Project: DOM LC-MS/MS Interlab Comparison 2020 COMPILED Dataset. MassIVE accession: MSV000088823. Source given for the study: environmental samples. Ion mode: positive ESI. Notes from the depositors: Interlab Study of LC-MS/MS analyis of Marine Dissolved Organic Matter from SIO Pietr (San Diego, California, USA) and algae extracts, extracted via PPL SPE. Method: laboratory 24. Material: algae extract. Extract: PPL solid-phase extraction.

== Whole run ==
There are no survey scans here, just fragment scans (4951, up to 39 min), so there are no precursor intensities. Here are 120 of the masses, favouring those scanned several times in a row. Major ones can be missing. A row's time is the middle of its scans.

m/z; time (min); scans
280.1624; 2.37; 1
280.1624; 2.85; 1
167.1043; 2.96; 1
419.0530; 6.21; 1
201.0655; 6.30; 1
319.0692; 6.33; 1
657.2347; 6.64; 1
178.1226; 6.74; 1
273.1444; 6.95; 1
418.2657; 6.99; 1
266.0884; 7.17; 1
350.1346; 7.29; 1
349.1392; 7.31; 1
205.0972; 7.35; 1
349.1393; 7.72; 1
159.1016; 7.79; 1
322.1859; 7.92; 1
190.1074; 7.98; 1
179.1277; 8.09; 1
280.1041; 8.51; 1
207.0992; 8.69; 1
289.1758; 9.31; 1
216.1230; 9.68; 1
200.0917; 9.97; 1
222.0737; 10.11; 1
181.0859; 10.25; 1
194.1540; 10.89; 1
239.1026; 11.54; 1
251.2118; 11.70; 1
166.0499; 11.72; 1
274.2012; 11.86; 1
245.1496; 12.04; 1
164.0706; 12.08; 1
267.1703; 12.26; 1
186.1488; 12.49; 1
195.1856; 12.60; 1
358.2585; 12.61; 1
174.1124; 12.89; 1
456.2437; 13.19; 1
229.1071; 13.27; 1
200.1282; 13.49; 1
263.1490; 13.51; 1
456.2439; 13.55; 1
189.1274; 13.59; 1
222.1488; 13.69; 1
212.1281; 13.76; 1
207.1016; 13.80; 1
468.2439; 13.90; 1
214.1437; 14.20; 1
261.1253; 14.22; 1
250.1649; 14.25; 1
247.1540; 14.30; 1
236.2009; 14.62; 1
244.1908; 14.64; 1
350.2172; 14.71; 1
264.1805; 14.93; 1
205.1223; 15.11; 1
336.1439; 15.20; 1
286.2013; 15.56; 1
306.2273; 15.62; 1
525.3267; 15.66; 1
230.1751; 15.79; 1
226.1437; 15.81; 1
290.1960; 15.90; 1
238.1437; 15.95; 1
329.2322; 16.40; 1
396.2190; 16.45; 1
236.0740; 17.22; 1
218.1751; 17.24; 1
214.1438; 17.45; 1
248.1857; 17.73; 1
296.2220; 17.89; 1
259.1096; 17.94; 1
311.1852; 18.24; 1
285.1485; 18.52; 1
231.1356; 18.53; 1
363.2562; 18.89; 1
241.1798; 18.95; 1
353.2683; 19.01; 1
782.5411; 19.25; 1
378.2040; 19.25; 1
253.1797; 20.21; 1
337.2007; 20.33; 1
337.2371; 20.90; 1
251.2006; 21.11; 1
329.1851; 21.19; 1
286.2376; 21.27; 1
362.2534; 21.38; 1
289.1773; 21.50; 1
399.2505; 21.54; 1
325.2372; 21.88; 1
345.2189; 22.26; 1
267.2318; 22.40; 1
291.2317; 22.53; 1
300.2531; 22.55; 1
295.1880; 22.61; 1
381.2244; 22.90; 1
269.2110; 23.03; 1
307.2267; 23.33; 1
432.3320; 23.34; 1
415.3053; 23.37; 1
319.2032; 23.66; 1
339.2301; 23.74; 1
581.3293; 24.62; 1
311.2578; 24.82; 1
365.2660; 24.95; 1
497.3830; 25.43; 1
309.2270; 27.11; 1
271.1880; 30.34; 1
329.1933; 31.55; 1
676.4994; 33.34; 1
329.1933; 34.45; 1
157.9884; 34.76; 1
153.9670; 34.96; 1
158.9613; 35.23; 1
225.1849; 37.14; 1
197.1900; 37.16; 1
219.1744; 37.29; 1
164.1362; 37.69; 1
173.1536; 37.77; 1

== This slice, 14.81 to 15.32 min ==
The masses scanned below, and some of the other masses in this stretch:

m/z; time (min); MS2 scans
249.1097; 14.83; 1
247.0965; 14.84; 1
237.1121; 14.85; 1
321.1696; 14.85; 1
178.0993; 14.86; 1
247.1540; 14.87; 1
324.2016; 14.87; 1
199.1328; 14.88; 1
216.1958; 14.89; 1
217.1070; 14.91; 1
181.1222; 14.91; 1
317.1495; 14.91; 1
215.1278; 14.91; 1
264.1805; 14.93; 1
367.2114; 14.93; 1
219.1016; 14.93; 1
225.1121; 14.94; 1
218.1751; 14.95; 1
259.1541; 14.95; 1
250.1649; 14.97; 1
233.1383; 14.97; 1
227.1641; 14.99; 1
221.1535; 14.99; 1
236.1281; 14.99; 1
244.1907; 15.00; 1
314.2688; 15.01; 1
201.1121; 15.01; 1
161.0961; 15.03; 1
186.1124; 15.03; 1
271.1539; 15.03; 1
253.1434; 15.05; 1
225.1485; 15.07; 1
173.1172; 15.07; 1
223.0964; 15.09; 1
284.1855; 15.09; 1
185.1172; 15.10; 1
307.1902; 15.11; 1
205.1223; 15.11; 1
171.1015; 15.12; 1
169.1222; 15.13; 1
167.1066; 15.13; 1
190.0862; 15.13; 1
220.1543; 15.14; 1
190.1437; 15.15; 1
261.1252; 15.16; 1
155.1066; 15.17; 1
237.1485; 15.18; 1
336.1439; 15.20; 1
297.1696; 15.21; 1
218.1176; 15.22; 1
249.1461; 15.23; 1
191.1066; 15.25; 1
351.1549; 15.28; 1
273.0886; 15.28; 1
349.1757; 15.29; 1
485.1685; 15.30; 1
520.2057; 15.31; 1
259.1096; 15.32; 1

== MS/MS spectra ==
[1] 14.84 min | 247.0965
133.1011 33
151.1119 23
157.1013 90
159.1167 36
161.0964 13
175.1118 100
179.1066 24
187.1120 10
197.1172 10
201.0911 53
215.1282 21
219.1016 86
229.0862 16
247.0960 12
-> Ion formula C14H15O4+; adduct and structure open.
Fragment ions:
133.1011 C10H13+
157.1013 C12H13+ loss of C2H2O4
159.1167 C12H15+ loss of C2O4
161.0964 C11H13O+ loss of C3H2O3
175.1118 C12H15O+ loss of C2O3
201.0911 C13H13O2+ loss of CH2O2
219.1016 C13H15O3+ loss of CO
229.0862 C14H13O3+ loss of H2O
247.0960 C14H15O4+ (precursor)

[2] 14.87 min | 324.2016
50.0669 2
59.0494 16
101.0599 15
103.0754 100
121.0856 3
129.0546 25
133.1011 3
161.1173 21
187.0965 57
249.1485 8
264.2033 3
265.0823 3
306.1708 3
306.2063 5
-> Ion C14H30NO7+, likely [M+NH4]+ of C14H26O7; structure open.
Fragment ions:
59.0494 C3H7O+
101.0599 C5H9O2+
103.0754 C5H11O2+
129.0546 C6H9O3+
161.1173 C8H17O3+

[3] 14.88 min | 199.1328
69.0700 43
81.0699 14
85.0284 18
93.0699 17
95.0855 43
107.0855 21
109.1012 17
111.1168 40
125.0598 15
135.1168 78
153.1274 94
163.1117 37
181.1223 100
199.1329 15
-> Ion formula C11H19O3+; adduct and structure open.
Fragment ions:
69.0700 C5H9+
81.0699 C6H9+
85.0284 C4H5O2+
93.0699 C7H9+
95.0855 C7H11+
107.0855 C8H11+ loss of C3H8O3
109.1012 C8H13+ loss of C3H6O3
111.1168 C8H15+ loss of C3H4O3
125.0598 C7H9O2+ loss of C4H10O
135.1168 C10H15+ loss of CH2O2 + H2O
153.1274 C10H17O+ loss of CH2O2
163.1117 C11H15O+ loss of 2 H2O
181.1223 C11H17O2+ loss of H2O
199.1329 C11H19O3+ (precursor)

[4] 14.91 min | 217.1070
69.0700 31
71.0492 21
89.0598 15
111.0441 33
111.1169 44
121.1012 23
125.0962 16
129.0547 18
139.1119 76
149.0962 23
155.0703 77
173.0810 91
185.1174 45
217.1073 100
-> Tentative composition C10H17O5+.
Fragment ions:
69.0700 C5H9+
71.0492 C4H7O+
89.0598 C4H9O2+
111.0441 C6H7O2+
111.1169 C8H15+
125.0962 C8H13O+ loss of C2H4O4
129.0547 C6H9O3+ loss of C4H8O2
139.1119 C9H15O+ loss of CH2O4
155.0703 C8H11O3+ loss of C2H6O2
173.0810 C8H13O4+ loss of C2H4O
217.1073 C10H17O5+ (precursor)

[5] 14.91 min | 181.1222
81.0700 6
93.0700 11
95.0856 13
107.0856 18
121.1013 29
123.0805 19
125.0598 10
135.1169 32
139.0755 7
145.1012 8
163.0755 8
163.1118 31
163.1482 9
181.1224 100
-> Ion formula C11H17O2+; adduct and structure open. Class: Benzofurans.
Fragment ions:
81.0700 C6H9+
93.0700 C7H9+ loss of C4H8O2
95.0856 C7H11+ loss of C4H6O2
107.0856 C8H11+ loss of C3H6O2
123.0805 C8H11O+ loss of C3H6O
125.0598 C7H9O2+ loss of C4H8
135.1169 C10H15+ loss of CH2O2
139.0755 C8H11O2+ loss of C3H6
145.1012 C11H13+ loss of 2 H2O
163.1118 C11H15O+ loss of H2O
181.1224 C11H17O2+ (precursor)

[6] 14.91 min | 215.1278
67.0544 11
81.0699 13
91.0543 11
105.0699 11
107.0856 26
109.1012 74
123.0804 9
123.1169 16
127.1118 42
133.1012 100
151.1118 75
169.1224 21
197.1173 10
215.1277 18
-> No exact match. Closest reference: 3-hydroxy-4-decenoic acid, CCCCCC=CC(O)CC(=O)O ([M+H-H2O]+ 169.1223), shifted by +46.0055 (+CH2O2). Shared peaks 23, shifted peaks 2. That gives C11H19O4+. The formula is firmer than the structure.
Fragment ions:
67.0544 C5H7+
81.0699 C6H9+
91.0543 C7H7+
105.0699 C8H9+
107.0856 C8H11+
109.1012 C8H13+
123.0804 C8H11O+ loss of C3H8O3
123.1169 C9H15+ loss of C2H4O4
133.1012 C10H13+
151.1118 C10H15O+ loss of CH2O2 + H2O
169.1224 C10H17O2+ loss of CH2O2
197.1173 C11H17O3+ loss of H2O
215.1277 C11H19O4+ (precursor)

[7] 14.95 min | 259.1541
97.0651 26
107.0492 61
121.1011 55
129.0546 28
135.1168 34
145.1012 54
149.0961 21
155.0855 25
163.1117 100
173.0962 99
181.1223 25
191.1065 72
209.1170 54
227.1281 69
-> Ion C13H23O5+, likely [M+H]+ of C13H22O5; structure open.
Fragment ions:
97.0651 C6H9O+
107.0492 C7H7O+
129.0546 C6H9O3+
135.1168 C10H15+
145.1012 C11H13+
149.0961 C10H13O+
155.0855 C12H11+
163.1117 C11H15O+
173.0962 C12H13O+
181.1223 C11H17O2+ loss of C2H6O3
191.1065 C12H15O2+
209.1170 C12H17O3+
227.1281 C12H19O4+ loss of CH4O

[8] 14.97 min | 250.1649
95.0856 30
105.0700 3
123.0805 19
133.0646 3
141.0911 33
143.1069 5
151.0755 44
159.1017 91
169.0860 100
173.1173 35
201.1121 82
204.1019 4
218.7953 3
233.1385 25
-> Ion formula C11H24NO5+; adduct and structure open.
Fragment ions:
95.0856 C7H11+
123.0805 C8H11O+
141.0911 C8H13O2+
143.1069 C8H15O2+
151.0755 C9H11O2+
159.1017 C8H15O3+ loss of C3H9NO2
169.0860 C9H13O3+
173.1173 C9H17O3+ loss of C2H7NO2
201.1121 C10H17O4+
233.1385 C11H21O5+ loss of NH3

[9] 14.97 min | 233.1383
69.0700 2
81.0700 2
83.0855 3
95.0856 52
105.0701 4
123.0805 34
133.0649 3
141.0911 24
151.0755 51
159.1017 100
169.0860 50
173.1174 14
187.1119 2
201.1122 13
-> Ion C11H21O5+, likely [M+H]+ of C11H20O5; structure open.
Fragment ions:
95.0856 C7H11+
105.0701 C8H9+
123.0805 C8H11O+
141.0911 C8H13O2+ loss of C3H8O3
151.0755 C9H11O2+
159.1017 C8H15O3+ loss of C3H6O2
169.0860 C9H13O3+
173.1174 C9H17O3+ loss of C2H4O2
201.1122 C10H17O4+ loss of CH4O
Ranked candidates for C11H20O5 [M+H]+:
dimethyl (2R)-2-hydroxynonanedioate, COC(=O)CCCCCCC(O)C(=O)OC: 14%
other: 86%

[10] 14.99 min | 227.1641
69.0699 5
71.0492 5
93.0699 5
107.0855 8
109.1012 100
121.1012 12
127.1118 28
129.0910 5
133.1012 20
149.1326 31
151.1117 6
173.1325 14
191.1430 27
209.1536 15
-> Ion C13H23O3+, likely [M+H]+ of C13H22O3; structure open.
Fragment ions:
69.0699 C5H9+
71.0492 C4H7O+
93.0699 C7H9+
107.0855 C8H11+
109.1012 C8H13+
127.1118 C8H15O+
129.0910 C7H13O2+ loss of C6H10O
133.1012 C10H13+
149.1326 C11H17+ loss of C2H6O3
151.1117 C10H15O+ loss of C3H8O2
173.1325 C13H17+ loss of 3 H2O
191.1430 C13H19O+ loss of 2 H2O
209.1536 C13H21O2+ loss of H2O

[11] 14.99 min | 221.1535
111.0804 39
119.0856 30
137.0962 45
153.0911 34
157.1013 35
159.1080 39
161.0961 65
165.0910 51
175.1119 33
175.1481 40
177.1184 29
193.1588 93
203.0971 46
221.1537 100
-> Ion formula C14H21O2+; adduct and structure open.
Fragment ions:
111.0804 C7H11O+
119.0856 C9H11+
137.0962 C9H13O+ loss of C5H8O
153.0911 C9H13O2+ loss of C5H8
157.1013 C12H13+
161.0961 C11H13O+ loss of C3H8O
165.0910 C10H13O2+ loss of C4H8
175.1119 C12H15O+ loss of C2H6O
175.1481 C13H19+ loss of CH2O2
193.1588 C13H21O+ loss of CO
221.1537 C14H21O2+ (precursor)

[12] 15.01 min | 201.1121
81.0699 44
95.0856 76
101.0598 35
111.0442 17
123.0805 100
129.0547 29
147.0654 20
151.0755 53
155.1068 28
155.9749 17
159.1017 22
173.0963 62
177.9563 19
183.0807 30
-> Ion formula C10H17O4+; adduct and structure open. May be an in-source fragment.
Fragment ions:
81.0699 C6H9+
95.0856 C7H11+
101.0598 C5H9O2+
111.0442 C6H7O2+ loss of C4H10O2
123.0805 C8H11O+ loss of C2H6O3
129.0547 C6H9O3+ loss of C4H8O
147.0654 C6H11O4+ loss of C4H6
151.0755 C9H11O2+
155.1068 C9H15O2+ loss of CH2O2
159.1017 C8H15O3+ loss of C2H2O

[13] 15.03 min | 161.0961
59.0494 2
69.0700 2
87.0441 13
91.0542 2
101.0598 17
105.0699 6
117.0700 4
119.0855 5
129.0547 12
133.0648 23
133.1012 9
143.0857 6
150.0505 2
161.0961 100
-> Ion formula C11H13O+; adduct and structure open.
Fragment ions:
59.0494 C3H7O+
69.0700 C5H9+ loss of C6H4O
91.0542 C7H7+ loss of C4H6O
105.0699 C8H9+ loss of C3H4O
117.0700 C9H9+ loss of C2H4O
119.0855 C9H11+ loss of C2H2O
133.0648 C9H9O+ loss of C2H4
133.1012 C10H13+ loss of CO
143.0857 C11H11+ loss of H2O
161.0961 C11H13O+ (precursor)

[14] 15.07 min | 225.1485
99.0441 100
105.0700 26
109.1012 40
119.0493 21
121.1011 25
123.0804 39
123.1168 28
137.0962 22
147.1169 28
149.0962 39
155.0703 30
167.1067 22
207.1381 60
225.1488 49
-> Ion C13H21O3+, likely [M+H]+ of C13H20O3; structure open.
Fragment ions:
99.0441 C5H7O2+
105.0700 C8H9+
109.1012 C8H13+
119.0493 C8H7O+
123.0804 C8H11O+
123.1168 C9H15+
137.0962 C9H13O+ loss of C4H8O2
147.1169 C11H15+ loss of C2H6O3
149.0962 C10H13O+ loss of C3H8O2
155.0703 C8H11O3+ loss of C5H10
167.1067 C10H15O2+ loss of C3H6O
207.1381 C13H19O2+ loss of H2O
225.1488 C13H21O3+ (precursor)

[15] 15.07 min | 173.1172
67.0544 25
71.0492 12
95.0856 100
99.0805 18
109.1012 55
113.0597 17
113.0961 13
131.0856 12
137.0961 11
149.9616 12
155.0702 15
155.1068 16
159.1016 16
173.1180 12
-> Ion formula C9H17O3+; adduct and structure open.
Fragment ions:
67.0544 C5H7+
71.0492 C4H7O+
95.0856 C7H11+ loss of C2H6O3
99.0805 C6H11O+ loss of C3H6O2
109.1012 C8H13+ loss of CH2O2 + H2O
113.0597 C6H9O2+ loss of C3H8O
113.0961 C7H13O+ loss of C2H4O2
137.0961 C9H13O+ loss of 2 H2O
155.1068 C9H15O2+ loss of H2O
159.1016 C8H15O3+ loss of CH2
173.1180 C9H17O3+ (precursor)

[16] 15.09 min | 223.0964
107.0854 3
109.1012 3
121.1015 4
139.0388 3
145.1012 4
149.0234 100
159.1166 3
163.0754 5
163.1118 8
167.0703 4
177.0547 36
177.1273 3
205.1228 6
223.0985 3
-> Ion formula C12H15O4+; adduct and structure open.
Fragment ions:
149.0234 C8H5O3+ loss of C4H10O
163.0754 C10H11O2+ loss of C2H4O2
177.0547 C10H9O3+ loss of C2H6O
223.0985 C12H15O4+ (precursor)

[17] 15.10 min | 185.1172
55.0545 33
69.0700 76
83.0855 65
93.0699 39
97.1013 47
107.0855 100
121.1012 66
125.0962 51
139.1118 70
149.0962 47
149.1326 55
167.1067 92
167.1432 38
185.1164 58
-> Ion formula C10H17O3+; adduct and structure open.
Fragment ions:
55.0545 C4H7+
69.0700 C5H9+
83.0855 C6H11+
93.0699 C7H9+ loss of C3H8O3
97.1013 C7H13+ loss of C3H4O3
107.0855 C8H11+ loss of C2H6O3
125.0962 C8H13O+ loss of C2H4O2
139.1118 C9H15O+ loss of CH2O2
149.0962 C10H13O+ loss of 2 H2O
167.1067 C10H15O2+ loss of H2O
185.1164 C10H17O3+ (precursor)

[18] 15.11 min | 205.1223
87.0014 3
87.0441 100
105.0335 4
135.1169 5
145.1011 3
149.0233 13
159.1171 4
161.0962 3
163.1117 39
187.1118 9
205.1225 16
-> Ion formula C13H17O2+; adduct and structure open.
Fragment ions:
87.0441 C4H7O2+
135.1169 C10H15+ loss of C3H2O2
163.1117 C11H15O+ loss of C2H2O
187.1118 C13H15O+ loss of H2O
205.1225 C13H17O2+ (precursor)

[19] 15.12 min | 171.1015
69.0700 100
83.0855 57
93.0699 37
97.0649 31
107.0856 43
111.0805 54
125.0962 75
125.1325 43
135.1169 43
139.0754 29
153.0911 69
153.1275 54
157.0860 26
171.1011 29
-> Ion formula C9H15O3+; adduct and structure open.
Fragment ions:
69.0700 C5H9+
83.0855 C6H11+ loss of C3H4O3
93.0699 C7H9+ loss of C2H6O3
97.0649 C6H9O+ loss of C3H6O2
107.0856 C8H11+ loss of CH2O2 + H2O
111.0805 C7H11O+ loss of C2H4O2
125.0962 C8H13O+ loss of CH2O2
139.0754 C8H11O2+ loss of CH4O
153.0911 C9H13O2+ loss of H2O
157.0860 C8H13O3+ loss of CH2
171.1011 C9H15O3+ (precursor)

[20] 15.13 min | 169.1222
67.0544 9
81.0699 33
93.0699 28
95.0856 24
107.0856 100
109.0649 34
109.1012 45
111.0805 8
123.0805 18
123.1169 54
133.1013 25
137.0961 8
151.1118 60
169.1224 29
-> Ion formula C10H17O2+; adduct and structure open.
Fragment ions:
67.0544 C5H7+
81.0699 C6H9+ loss of C4H8O2
93.0699 C7H9+ loss of C3H8O2
95.0856 C7H11+ loss of C3H6O2
107.0856 C8H11+ loss of C2H6O2
109.0649 C7H9O+ loss of C3H8O
109.1012 C8H13+ loss of C2H4O2
111.0805 C7H11O+ loss of C3H6O
123.0805 C8H11O+ loss of C2H6O
123.1169 C9H15+ loss of CH2O2
133.1013 C10H13+ loss of 2 H2O
137.0961 C9H13O+ loss of CH4O
151.1118 C10H15O+ loss of H2O
169.1224 C10H17O2+ (precursor)

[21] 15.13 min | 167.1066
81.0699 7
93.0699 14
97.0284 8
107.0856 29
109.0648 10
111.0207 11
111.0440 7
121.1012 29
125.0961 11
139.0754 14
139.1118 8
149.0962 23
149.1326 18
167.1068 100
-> Ion formula C10H15O2+; adduct and structure open.
Fragment ions:
81.0699 C6H9+ loss of C4H6O2
93.0699 C7H9+ loss of C3H6O2
97.0284 C5H5O2+ loss of C5H10
107.0856 C8H11+ loss of C2H4O2
109.0648 C7H9O+ loss of C3H6O
111.0440 C6H7O2+ loss of C4H8
125.0961 C8H13O+ loss of C2H2O
139.0754 C8H11O2+ loss of C2H4
139.1118 C9H15O+ loss of CO
149.0962 C10H13O+ loss of H2O
167.1068 C10H15O2+ (precursor)

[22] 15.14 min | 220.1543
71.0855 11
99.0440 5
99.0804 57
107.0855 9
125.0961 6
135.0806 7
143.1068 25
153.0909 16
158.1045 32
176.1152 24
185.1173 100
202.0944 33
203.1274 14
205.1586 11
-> Ion C10H22NO4+, likely [M+NH4]+ of C10H18O4; structure open.
Fragment ions:
71.0855 C5H11+
99.0440 C5H7O2+
99.0804 C6H11O+
107.0855 C8H11+
125.0961 C8H13O+
135.0806 C9H11O+
143.1068 C8H15O2+ loss of C2H7NO2
153.0909 C9H13O2+
185.1173 C10H17O3+ loss of H2O + NH3
203.1274 C10H19O4+ loss of NH3

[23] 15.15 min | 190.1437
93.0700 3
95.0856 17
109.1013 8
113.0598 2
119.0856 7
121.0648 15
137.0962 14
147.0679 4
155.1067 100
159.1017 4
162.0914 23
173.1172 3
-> Ion C9H20NO3+, likely [M+NH4]+ of C9H16O3; structure open.
Fragment ions:
95.0856 C7H11+
109.1013 C8H13+
119.0856 C9H11+
137.0962 C9H13O+ loss of 2 H2O + NH3
155.1067 C9H15O2+ loss of H2O + NH3

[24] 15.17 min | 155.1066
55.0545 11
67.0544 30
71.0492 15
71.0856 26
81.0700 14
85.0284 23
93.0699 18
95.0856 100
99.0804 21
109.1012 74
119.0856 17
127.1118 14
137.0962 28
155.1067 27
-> Ion formula C9H15O2+; adduct and structure open.
Fragment ions:
55.0545 C4H7+
67.0544 C5H7+ loss of C4H8O2
71.0492 C4H7O+ loss of C5H8O
71.0856 C5H11+ loss of C4H4O2
81.0700 C6H9+ loss of C3H6O2
85.0284 C4H5O2+ loss of C5H10
93.0699 C7H9+ loss of C2H6O2
95.0856 C7H11+ loss of C2H4O2
99.0804 C6H11O+ loss of C3H4O
109.1012 C8H13+ loss of CH2O2
119.0856 C9H11+ loss of 2 H2O
127.1118 C8H15O+ loss of CO
137.0962 C9H13O+ loss of H2O
155.1067 C9H15O2+ (precursor)

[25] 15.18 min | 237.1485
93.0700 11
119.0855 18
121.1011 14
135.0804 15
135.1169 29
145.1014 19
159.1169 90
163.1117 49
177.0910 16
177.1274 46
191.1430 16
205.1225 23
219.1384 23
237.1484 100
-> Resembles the [M+H]+ spectrum of Methyl jasmonate (CCC=CCC1C(=O)CCC1CC(=O)OC, m/z 225.1485); the precursor differs by +C. (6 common, 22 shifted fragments) That gives C14H20O3 ([M+H]+). The link is tentative.
Fragment ions:
93.0700 C7H9+
119.0855 C9H11+
135.0804 C9H11O+
135.1169 C10H15+
145.1014 C11H13+ loss of C3H8O3
159.1169 C12H15+ loss of C2H6O3
163.1117 C11H15O+ loss of C3H6O2
177.0910 C11H13O2+ loss of C3H8O
177.1274 C12H17O+ loss of C2H4O2
205.1225 C13H17O2+ loss of CH4O
219.1384 C14H19O2+ loss of H2O
237.1484 C14H21O3+ (precursor)

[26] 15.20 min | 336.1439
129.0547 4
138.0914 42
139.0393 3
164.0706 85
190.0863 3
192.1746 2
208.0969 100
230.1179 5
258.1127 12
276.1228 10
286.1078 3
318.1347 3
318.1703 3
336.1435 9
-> Ion formula C17H22NO6+; adduct and structure open.
Fragment ions:
138.0914 C8H12NO+
164.0706 C9H10NO2+
208.0969 C11H14NO3+
230.1179 C14H16NO2+
258.1127 C15H16NO3+ loss of C2H6O3
276.1228 C15H18NO4+ loss of C2H4O2
336.1435 C17H22NO6+ (precursor)

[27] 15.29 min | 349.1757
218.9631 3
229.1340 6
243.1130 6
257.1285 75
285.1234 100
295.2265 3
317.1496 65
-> Ion C18H25N2O5+, likely [M+H]+ of C18H24N2O5; structure open.
Fragment ions:
229.1340 C14H17N2O+
243.1130 C14H15N2O2+
257.1285 C15H17N2O2+ loss of C3H8O3
285.1234 C16H17N2O3+
317.1496 C17H21N2O4+ loss of CH4O

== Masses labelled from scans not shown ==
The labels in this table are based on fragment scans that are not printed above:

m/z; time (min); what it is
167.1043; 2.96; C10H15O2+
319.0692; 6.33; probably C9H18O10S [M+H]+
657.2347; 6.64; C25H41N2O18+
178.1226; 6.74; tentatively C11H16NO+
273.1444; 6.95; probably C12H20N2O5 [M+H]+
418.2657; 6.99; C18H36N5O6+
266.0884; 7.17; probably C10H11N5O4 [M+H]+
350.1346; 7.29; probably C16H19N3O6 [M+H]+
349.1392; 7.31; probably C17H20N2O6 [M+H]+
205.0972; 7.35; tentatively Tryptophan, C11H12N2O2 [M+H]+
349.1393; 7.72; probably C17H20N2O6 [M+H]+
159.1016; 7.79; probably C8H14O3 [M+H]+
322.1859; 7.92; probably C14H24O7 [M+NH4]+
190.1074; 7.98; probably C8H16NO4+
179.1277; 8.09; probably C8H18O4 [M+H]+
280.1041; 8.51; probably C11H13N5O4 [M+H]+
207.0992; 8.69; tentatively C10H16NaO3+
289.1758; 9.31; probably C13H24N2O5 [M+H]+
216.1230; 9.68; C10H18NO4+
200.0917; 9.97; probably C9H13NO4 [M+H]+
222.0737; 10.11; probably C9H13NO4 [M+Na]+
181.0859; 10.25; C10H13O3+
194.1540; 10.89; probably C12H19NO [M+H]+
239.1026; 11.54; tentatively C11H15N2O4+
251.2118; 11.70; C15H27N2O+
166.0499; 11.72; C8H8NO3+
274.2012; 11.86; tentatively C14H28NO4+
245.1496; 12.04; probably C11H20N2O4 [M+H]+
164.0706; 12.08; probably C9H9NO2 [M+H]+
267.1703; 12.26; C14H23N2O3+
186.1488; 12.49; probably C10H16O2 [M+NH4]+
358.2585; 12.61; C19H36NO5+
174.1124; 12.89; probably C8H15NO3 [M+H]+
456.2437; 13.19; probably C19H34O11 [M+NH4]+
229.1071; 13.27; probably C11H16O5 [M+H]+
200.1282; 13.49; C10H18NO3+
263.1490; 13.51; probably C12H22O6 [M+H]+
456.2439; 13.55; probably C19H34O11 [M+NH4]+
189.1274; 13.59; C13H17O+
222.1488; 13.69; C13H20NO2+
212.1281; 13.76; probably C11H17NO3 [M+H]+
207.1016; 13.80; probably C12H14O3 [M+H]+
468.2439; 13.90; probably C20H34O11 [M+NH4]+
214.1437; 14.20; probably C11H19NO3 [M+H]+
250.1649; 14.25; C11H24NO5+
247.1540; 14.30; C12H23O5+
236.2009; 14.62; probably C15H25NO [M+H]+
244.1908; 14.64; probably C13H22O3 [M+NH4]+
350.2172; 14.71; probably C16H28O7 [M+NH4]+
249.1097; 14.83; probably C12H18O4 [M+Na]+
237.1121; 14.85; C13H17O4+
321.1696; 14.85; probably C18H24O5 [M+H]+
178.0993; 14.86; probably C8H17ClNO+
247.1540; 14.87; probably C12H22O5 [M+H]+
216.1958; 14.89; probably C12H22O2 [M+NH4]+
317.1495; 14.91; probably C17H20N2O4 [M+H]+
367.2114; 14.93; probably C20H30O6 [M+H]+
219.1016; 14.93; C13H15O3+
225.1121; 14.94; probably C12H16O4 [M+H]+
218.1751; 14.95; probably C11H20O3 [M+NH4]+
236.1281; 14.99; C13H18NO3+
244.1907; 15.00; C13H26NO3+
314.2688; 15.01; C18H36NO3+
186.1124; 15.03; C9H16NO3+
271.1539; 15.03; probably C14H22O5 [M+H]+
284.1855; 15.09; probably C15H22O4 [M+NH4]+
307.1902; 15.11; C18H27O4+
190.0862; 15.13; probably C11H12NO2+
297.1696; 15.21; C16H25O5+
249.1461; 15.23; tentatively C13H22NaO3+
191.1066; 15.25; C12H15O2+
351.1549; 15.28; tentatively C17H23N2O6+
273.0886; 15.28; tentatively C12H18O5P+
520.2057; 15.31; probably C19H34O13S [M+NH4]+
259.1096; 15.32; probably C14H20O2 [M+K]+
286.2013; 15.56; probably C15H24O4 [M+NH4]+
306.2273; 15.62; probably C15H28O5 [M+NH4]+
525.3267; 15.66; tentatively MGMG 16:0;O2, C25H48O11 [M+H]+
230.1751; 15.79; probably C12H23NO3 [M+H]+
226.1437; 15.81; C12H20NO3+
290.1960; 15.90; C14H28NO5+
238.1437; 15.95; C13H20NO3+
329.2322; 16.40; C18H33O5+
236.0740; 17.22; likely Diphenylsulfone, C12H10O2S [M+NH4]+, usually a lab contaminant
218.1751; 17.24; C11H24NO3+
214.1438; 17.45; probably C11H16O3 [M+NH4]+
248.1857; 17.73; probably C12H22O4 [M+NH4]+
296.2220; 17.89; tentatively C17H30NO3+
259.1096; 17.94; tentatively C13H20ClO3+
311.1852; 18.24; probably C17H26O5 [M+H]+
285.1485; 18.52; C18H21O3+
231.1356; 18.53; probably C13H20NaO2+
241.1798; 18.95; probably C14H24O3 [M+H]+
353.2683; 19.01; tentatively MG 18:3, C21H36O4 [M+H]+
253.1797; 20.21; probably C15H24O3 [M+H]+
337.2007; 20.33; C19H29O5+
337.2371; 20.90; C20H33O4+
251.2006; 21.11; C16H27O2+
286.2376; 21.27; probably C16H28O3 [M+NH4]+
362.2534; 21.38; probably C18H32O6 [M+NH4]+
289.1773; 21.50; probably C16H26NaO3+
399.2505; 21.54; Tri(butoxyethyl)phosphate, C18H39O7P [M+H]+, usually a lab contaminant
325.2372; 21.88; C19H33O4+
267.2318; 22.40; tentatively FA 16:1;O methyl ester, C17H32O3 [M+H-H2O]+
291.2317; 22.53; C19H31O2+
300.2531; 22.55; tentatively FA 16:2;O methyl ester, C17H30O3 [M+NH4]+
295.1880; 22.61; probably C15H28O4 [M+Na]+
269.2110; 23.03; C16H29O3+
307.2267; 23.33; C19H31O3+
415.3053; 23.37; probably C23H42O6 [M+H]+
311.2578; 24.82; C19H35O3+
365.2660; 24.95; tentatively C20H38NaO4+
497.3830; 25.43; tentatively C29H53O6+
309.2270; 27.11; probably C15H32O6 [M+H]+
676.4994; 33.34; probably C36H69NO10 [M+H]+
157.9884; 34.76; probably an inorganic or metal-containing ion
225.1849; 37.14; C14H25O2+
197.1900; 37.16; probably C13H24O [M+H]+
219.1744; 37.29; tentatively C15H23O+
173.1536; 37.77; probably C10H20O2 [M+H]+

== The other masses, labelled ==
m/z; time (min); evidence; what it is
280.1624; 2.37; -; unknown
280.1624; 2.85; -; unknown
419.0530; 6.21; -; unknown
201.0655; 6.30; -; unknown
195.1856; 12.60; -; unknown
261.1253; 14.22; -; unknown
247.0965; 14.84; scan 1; C14H15O4+
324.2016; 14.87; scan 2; probably C14H26O7 [M+NH4]+
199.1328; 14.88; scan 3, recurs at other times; C11H19O3+ (perhaps background, or a peak's tail)
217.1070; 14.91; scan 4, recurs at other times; tentatively C10H17O5+ (perhaps background, or a peak's tail)
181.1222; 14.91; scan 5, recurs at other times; C11H17O2+ (perhaps background, or a peak's tail)
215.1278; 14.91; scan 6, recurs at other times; C11H19O4+ (perhaps background, or a peak's tail)
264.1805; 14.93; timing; probably [M+NH4]+ of the molecule that gives 247.1540 (C12H22O5)
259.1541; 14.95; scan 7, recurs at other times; probably C13H22O5 [M+H]+ (perhaps background, or a peak's tail)
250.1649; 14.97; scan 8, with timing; probably [M+NH4]+ of the molecule that gives 233.1383 (C11H20O5)
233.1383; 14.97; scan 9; probably C11H20O5 [M+H]+
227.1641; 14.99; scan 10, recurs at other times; probably C13H22O3 [M+H]+ (perhaps background, or a peak's tail)
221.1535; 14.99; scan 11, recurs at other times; C14H21O2+ (perhaps background, or a peak's tail)
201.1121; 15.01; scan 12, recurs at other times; C10H17O4+ (perhaps background, or a peak's tail)
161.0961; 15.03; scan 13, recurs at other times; C11H13O+ (perhaps background, or a peak's tail)
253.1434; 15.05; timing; probably [M+H-H2O]+ of the molecule that gives 271.1539 (C14H22O5)
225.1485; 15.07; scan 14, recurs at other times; probably C13H20O3 [M+H]+ (perhaps background, or a peak's tail)
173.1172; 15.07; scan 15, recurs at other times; C9H17O3+ (perhaps background, or a peak's tail)
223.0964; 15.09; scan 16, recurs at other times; C12H15O4+ (perhaps background, or a peak's tail)
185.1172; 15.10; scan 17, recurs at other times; C10H17O3+ (perhaps background, or a peak's tail)
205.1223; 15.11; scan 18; C13H17O2+
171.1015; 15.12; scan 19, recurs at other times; C9H15O3+ (perhaps background, or a peak's tail)
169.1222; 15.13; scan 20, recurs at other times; C10H17O2+ (perhaps background, or a peak's tail)
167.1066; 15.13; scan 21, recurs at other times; C10H15O2+ (perhaps background, or a peak's tail)
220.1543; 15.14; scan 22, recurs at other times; probably C10H18O4 [M+NH4]+ (perhaps background, or a peak's tail)
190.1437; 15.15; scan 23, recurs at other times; probably C9H16O3 [M+NH4]+ (perhaps background, or a peak's tail)
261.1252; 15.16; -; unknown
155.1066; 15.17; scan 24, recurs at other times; C9H15O2+ (perhaps background, or a peak's tail)
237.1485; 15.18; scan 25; probably C14H20O3 [M+H]+
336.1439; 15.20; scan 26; C17H22NO6+
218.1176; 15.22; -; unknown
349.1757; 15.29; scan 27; probably C18H24N2O5 [M+H]+
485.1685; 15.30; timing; probably [M+H-H2O]+ of the molecule that gives 520.2057 (C19H34O13S)
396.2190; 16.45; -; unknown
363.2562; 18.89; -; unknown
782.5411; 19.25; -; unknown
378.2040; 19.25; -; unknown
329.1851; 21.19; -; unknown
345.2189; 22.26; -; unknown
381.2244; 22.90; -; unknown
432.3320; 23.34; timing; probably [M+NH4]+ of the molecule that gives 415.3053 (C23H42O6)
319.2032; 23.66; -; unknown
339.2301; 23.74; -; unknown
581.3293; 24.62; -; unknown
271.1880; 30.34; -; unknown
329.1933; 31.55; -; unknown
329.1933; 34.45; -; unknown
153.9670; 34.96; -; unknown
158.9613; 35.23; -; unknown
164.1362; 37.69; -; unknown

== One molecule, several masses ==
- At 14.87 min, 2 masses probably come from one molecule, C12H22O5: 247.1540 [M+H]+ and 264.1805 [M+NH4]+.
- At 14.97 min, 2 masses probably come from one molecule, C11H20O5: 233.1383 [M+H]+ and 250.1649 [M+NH4]+.
- At 15.03 min, 2 masses probably come from one molecule, C14H22O5: 271.1539 [M+H]+ and 253.1434 [M+H-H2O]+.
- At 15.31 min, 2 masses probably come from one molecule, C19H34O13S: 520.2057 [M+NH4]+ and 485.1685 [M+H-H2O]+.
- At 23.37 min, 2 masses probably come from one molecule, C23H42O6: 415.3053 [M+H]+ and 432.3320 [M+NH4]+.